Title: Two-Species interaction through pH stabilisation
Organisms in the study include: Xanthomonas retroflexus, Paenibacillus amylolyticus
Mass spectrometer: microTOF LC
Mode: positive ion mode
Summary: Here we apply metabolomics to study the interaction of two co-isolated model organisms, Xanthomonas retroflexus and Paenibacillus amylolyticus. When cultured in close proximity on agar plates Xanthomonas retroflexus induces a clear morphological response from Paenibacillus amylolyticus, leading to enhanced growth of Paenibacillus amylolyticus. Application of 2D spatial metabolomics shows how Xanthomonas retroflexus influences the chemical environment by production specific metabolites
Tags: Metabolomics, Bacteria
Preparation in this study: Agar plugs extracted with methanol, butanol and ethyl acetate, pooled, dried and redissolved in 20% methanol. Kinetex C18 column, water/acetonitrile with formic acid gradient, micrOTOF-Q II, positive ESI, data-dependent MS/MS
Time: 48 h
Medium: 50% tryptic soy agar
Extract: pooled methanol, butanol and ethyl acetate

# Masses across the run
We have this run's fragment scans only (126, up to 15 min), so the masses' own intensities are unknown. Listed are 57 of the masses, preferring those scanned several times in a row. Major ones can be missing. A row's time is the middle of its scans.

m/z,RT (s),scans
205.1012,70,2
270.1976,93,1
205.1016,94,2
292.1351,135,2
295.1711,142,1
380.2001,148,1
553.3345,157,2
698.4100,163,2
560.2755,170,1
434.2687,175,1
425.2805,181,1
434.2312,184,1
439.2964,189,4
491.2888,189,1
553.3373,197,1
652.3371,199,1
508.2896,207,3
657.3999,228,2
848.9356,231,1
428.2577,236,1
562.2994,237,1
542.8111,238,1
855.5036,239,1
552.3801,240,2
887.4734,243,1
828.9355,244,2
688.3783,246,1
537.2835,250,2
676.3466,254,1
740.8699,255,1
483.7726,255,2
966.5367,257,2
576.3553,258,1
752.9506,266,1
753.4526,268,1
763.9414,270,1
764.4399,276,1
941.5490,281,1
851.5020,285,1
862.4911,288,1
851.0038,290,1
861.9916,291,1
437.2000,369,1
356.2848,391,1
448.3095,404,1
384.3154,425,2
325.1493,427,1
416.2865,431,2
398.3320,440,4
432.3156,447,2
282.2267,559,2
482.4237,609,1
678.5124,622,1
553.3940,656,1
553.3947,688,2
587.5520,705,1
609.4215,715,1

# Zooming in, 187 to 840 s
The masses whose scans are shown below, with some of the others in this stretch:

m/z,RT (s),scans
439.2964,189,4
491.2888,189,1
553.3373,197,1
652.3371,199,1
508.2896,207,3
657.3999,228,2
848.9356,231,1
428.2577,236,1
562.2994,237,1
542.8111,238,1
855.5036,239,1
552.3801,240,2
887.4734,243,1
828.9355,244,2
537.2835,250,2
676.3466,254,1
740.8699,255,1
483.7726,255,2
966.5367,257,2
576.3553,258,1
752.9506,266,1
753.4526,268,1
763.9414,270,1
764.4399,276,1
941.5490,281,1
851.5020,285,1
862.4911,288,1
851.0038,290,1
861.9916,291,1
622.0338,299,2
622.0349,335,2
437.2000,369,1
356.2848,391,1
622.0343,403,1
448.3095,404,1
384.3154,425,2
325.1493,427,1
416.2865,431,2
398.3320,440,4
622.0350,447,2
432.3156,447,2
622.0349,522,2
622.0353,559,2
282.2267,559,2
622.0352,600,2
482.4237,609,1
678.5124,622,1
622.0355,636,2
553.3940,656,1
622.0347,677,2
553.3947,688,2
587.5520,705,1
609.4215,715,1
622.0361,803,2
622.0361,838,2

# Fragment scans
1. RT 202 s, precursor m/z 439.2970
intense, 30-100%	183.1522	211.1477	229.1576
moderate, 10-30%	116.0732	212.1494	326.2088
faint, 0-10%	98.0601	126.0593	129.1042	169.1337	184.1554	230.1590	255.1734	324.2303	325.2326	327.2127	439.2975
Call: Likely formula C22H38N4O5 ([M+H]+, ion C22H39N4O5+). A better scan would help confirm this. (p = 0.75).
Assigned peaks: 183.1522 C10H19N2O+; 324.2303 C17H30N3O3+; 326.2088 C16H28N3O4+; 439.2975 precursor

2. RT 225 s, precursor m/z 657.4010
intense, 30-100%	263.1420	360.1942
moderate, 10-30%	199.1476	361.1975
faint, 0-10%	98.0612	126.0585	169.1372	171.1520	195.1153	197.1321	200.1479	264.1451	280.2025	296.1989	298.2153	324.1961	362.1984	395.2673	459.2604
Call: [M+H]+ of C34H52N6O7; probably CC(C)C(N)C(=O)NC(C(=O)NC(C(=O)N1CCCC1C(=O)N1CCCC1C(=O)NC(Cc1ccccc1)C(=O)O)C(C)C)C(C)C or a near isomer. (p = 0.72). Likely class: Polypeptides.
Assigned peaks: 171.1520 C9H19N2O+; 199.1476 C15H19+

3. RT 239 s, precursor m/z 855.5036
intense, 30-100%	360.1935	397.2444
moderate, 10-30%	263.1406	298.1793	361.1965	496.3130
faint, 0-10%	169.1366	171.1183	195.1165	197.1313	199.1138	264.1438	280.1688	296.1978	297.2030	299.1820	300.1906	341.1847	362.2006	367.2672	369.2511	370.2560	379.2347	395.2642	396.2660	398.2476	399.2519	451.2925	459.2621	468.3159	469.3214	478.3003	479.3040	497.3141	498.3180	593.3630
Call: Tentatively CC(C)C(NC(=O)C(NC(=O)C1CCCN1C(=O)C(N)C(C)O)C(C)C)C(=O)NC(C(=O)N1CCCC1C(=O)N1CCCC1C(=O)NC(Cc1ccccc1)C(=O)O)C(C)C or a related isomer (C43H66N8O10, [M+H]+). (p = 0.61) Likely class: Polypeptides.

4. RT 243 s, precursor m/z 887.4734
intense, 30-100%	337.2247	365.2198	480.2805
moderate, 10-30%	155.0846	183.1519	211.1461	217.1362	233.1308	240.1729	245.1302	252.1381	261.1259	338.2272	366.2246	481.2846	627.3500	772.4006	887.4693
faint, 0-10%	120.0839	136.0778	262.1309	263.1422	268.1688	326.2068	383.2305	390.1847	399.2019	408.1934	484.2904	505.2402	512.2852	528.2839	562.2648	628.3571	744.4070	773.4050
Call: Likely formula C46H62N8O10 ([M+H]+, ion C46H63N8O10+). (p = 0.77). Likely class: Carboxylic acids and derivatives.
Assigned peaks: 136.0778 C8H10NO+; 155.0846 C12H11+; 183.1519 C10H19N2O+; 211.1461 C11H19N2O2+; 217.1362 C13H17N2O+; 233.1308 C13H17N2O2+; 240.1729 C12H22N3O2+; 887.4693 precursor

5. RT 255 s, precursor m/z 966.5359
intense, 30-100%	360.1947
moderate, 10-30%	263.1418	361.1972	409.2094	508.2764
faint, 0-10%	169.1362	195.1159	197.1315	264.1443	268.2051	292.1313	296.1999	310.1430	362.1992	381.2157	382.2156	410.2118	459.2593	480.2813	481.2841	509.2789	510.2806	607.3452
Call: Tentative composition C48H72N9O12+. A better scan would help confirm this. (p = 0.69)

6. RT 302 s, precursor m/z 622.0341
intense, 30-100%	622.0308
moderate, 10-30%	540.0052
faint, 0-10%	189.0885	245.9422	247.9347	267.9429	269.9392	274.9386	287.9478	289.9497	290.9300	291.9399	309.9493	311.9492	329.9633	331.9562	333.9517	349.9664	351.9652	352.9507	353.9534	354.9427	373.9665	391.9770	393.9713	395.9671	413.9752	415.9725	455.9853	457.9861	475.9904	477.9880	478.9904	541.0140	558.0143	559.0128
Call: Likely inorganic or metal-containing ion. A better scan would help confirm this. (p = 0.74)

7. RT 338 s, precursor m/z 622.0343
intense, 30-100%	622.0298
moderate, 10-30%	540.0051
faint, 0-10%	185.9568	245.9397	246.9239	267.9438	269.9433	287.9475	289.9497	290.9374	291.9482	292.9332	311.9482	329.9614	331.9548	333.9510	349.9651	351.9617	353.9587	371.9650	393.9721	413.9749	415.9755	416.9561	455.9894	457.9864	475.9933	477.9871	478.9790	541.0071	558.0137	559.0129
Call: Likely inorganic or metal-containing ion. A better scan would help confirm this. (p = 0.74)

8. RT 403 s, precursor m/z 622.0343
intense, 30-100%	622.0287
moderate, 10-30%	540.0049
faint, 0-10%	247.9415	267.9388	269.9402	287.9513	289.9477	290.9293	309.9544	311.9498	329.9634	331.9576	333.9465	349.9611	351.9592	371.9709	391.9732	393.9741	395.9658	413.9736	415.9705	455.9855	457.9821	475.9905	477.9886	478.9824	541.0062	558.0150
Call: Likely inorganic or metal-containing ion. A better scan would help confirm this. (p = 0.74)

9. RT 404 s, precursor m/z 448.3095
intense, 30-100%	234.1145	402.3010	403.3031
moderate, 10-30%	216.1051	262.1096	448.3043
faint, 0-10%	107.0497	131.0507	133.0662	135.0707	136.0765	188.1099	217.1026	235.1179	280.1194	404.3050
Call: Tentative composition C26H42NO5+. (p = 0.72).
Assigned peaks: 107.0497 C7H7O+; 188.1099 C12H14NO+; 216.1051 C13H14NO2+; 234.1145 C13H16NO3+; 262.1096 C14H16NO4+; 280.1194 C14H18NO5+; 402.3010 C25H40NO3+; 448.3043 precursor

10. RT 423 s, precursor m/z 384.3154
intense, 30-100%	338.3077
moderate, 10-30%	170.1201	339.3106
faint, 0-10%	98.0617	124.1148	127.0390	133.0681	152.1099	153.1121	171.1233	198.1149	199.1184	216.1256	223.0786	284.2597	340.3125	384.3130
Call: Tentative composition C22H42NO4+. (p = 0.75).
Assigned peaks: 170.1201 C9H16NO2+; 198.1149 C10H16NO3+; 338.3077 C21H40NO2+; 384.3130 precursor

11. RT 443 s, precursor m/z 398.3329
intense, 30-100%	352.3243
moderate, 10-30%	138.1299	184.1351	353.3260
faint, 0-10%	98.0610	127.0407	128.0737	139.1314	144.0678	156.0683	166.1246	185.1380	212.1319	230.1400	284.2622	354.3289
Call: Tentative composition C23H44NO4+. (p = 0.75).
Assigned peaks: 98.0610 C5H8NO+; 138.1299 C9H16N+; 184.1351 C10H18NO2+; 352.3243 C22H42NO2+

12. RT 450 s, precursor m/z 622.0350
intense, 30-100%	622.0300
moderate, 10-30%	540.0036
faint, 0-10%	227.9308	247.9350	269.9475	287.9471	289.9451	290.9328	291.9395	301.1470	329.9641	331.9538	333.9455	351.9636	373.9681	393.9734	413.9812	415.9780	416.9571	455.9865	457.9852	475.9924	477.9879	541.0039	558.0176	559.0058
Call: Likely inorganic or metal-containing ion. A better scan would help confirm this. (p = 0.72)

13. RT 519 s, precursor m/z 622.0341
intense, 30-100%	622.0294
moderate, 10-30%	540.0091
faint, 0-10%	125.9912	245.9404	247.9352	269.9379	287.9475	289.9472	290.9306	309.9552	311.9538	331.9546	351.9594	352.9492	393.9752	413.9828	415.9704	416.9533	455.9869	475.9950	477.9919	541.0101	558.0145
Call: Likely inorganic or metal-containing ion. A better scan would help confirm this. (p = 0.77)

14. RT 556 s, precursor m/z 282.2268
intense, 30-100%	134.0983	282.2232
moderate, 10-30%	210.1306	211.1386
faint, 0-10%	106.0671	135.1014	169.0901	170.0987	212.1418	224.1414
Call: Tentative composition C17H32NS+. (p = 0.58).
Assigned peaks: 106.0671 C7H8N+; 134.0983 C9H12N+; 210.1306 C12H20NS+; 282.2232 precursor

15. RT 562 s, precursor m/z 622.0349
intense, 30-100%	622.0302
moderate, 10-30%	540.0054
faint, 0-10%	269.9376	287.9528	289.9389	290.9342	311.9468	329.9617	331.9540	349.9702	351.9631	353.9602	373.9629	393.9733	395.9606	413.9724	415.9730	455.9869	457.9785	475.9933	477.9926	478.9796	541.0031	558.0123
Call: Likely inorganic or metal-containing ion. A better scan would help confirm this. (p = 0.75)

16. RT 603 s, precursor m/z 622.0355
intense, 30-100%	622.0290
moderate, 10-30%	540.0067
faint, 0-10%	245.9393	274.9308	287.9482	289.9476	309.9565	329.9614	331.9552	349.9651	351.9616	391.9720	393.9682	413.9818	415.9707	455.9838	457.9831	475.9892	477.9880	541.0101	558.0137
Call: Likely inorganic or metal-containing ion. A better scan would help confirm this. (p = 0.75)

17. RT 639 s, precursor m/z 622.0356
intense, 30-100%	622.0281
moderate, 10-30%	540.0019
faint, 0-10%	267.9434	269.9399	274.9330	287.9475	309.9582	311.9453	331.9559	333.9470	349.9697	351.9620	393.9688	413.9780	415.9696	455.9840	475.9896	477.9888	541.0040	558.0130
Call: Likely inorganic or metal-containing ion. A better scan would help confirm this. (p = 0.71)

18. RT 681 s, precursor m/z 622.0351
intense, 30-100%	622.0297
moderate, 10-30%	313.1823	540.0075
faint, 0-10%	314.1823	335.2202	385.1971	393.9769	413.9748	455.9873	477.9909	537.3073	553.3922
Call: Likely inorganic or metal-containing ion. A better scan would help confirm this. (p = 0.67)

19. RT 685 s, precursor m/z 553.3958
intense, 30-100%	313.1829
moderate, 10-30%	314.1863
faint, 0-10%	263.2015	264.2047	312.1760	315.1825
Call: Tentative composition C30H58NaO5S+. A better scan would help confirm this. (p = 0.64).
Chance of each structure for C30H58O5S [M+Na]+: Didodecyl 3,3'-sulphinylbispropionate, CCCCCCCCCCCCOC(=O)CC[S+]([O-])CCC(=O)OCCCCCCCCCCCC: 0.20; something else: 0.80

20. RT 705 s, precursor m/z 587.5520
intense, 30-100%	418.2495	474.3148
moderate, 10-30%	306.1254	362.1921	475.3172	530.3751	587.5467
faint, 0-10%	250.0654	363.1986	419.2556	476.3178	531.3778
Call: Tentative composition C36H72N2NaO2+. This ion alone may not settle the call. Much of the strong signal is not assigned to this ion.

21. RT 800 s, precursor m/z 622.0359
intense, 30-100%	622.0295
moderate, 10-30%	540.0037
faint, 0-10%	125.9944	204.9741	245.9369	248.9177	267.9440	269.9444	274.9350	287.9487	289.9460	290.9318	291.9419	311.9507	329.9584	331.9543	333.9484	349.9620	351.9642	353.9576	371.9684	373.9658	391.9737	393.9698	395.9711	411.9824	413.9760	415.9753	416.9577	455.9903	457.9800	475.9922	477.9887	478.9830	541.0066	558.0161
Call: Likely inorganic or metal-containing ion. A better scan would help confirm this. (p = 0.72)

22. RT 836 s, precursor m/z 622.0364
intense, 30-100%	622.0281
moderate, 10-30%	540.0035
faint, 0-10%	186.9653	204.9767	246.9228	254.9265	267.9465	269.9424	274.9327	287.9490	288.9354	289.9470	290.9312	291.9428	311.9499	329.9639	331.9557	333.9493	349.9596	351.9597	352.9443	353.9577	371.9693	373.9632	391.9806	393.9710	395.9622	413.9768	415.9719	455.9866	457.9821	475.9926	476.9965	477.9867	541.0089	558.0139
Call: Likely inorganic or metal-containing ion. A better scan would help confirm this. (p = 0.65)

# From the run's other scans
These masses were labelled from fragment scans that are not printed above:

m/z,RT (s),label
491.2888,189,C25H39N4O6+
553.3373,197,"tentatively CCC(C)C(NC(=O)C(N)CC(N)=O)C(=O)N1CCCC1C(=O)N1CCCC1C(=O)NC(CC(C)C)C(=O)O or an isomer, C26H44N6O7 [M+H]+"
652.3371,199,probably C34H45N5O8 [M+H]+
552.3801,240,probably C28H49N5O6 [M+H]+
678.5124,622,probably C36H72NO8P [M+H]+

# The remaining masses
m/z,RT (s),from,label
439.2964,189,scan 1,probably C22H38N4O5 [M+H]+
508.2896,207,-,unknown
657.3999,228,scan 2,"likely CC(C)C(N)C(=O)NC(C(=O)NC(C(=O)N1CCCC1C(=O)N1CCCC1C(=O)NC(Cc1ccccc1)C(=O)O)C(C)C)C(C)C or an isomer, C34H52N6O7 [M+H]+"
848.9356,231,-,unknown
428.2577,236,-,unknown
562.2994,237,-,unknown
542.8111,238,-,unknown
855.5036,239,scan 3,"tentatively CC(C)C(NC(=O)C(NC(=O)C1CCCN1C(=O)C(N)C(C)O)C(C)C)C(=O)NC(C(=O)N1CCCC1C(=O)N1CCCC1C(=O)NC(Cc1ccccc1)C(=O)O)C(C)C or an isomer, C43H66N8O10 [M+H]+"
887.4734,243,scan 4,probably C46H62N8O10 [M+H]+
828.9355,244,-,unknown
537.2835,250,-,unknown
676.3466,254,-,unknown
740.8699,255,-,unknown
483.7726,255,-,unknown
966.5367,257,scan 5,tentatively C48H72N9O12+
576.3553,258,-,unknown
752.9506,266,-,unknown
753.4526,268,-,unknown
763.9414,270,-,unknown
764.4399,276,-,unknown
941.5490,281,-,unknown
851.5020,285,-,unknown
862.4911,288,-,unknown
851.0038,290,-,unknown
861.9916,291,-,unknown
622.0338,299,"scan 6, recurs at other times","probably an inorganic or metal-containing ion (perhaps background, or a peak's tail)"
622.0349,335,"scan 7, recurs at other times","probably an inorganic or metal-containing ion (perhaps background, or a peak's tail)"
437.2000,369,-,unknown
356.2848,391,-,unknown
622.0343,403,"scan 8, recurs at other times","probably an inorganic or metal-containing ion (perhaps background, or a peak's tail)"
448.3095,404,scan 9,tentatively C26H42NO5+
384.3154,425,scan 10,tentatively C22H42NO4+
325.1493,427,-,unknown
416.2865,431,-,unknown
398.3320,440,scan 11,tentatively C23H44NO4+
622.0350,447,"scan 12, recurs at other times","probably an inorganic or metal-containing ion (perhaps background, or a peak's tail)"
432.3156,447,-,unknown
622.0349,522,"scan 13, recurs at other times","probably an inorganic or metal-containing ion (perhaps background, or a peak's tail)"
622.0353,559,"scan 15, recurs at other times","probably an inorganic or metal-containing ion (perhaps background, or a peak's tail)"
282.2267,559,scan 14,tentatively C17H32NS+
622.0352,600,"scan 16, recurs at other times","probably an inorganic or metal-containing ion (perhaps background, or a peak's tail)"
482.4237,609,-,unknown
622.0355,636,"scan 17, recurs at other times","probably an inorganic or metal-containing ion (perhaps background, or a peak's tail)"
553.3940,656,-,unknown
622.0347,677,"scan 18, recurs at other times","probably an inorganic or metal-containing ion (perhaps background, or a peak's tail)"
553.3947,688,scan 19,tentatively C30H58NaO5S+
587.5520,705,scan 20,tentatively C36H72N2NaO2+ (the spectrum may be mixed)
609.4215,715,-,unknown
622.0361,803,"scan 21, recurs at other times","probably an inorganic or metal-containing ion (perhaps background, or a peak's tail)"
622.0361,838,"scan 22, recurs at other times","probably an inorganic or metal-containing ion (perhaps background, or a peak's tail)"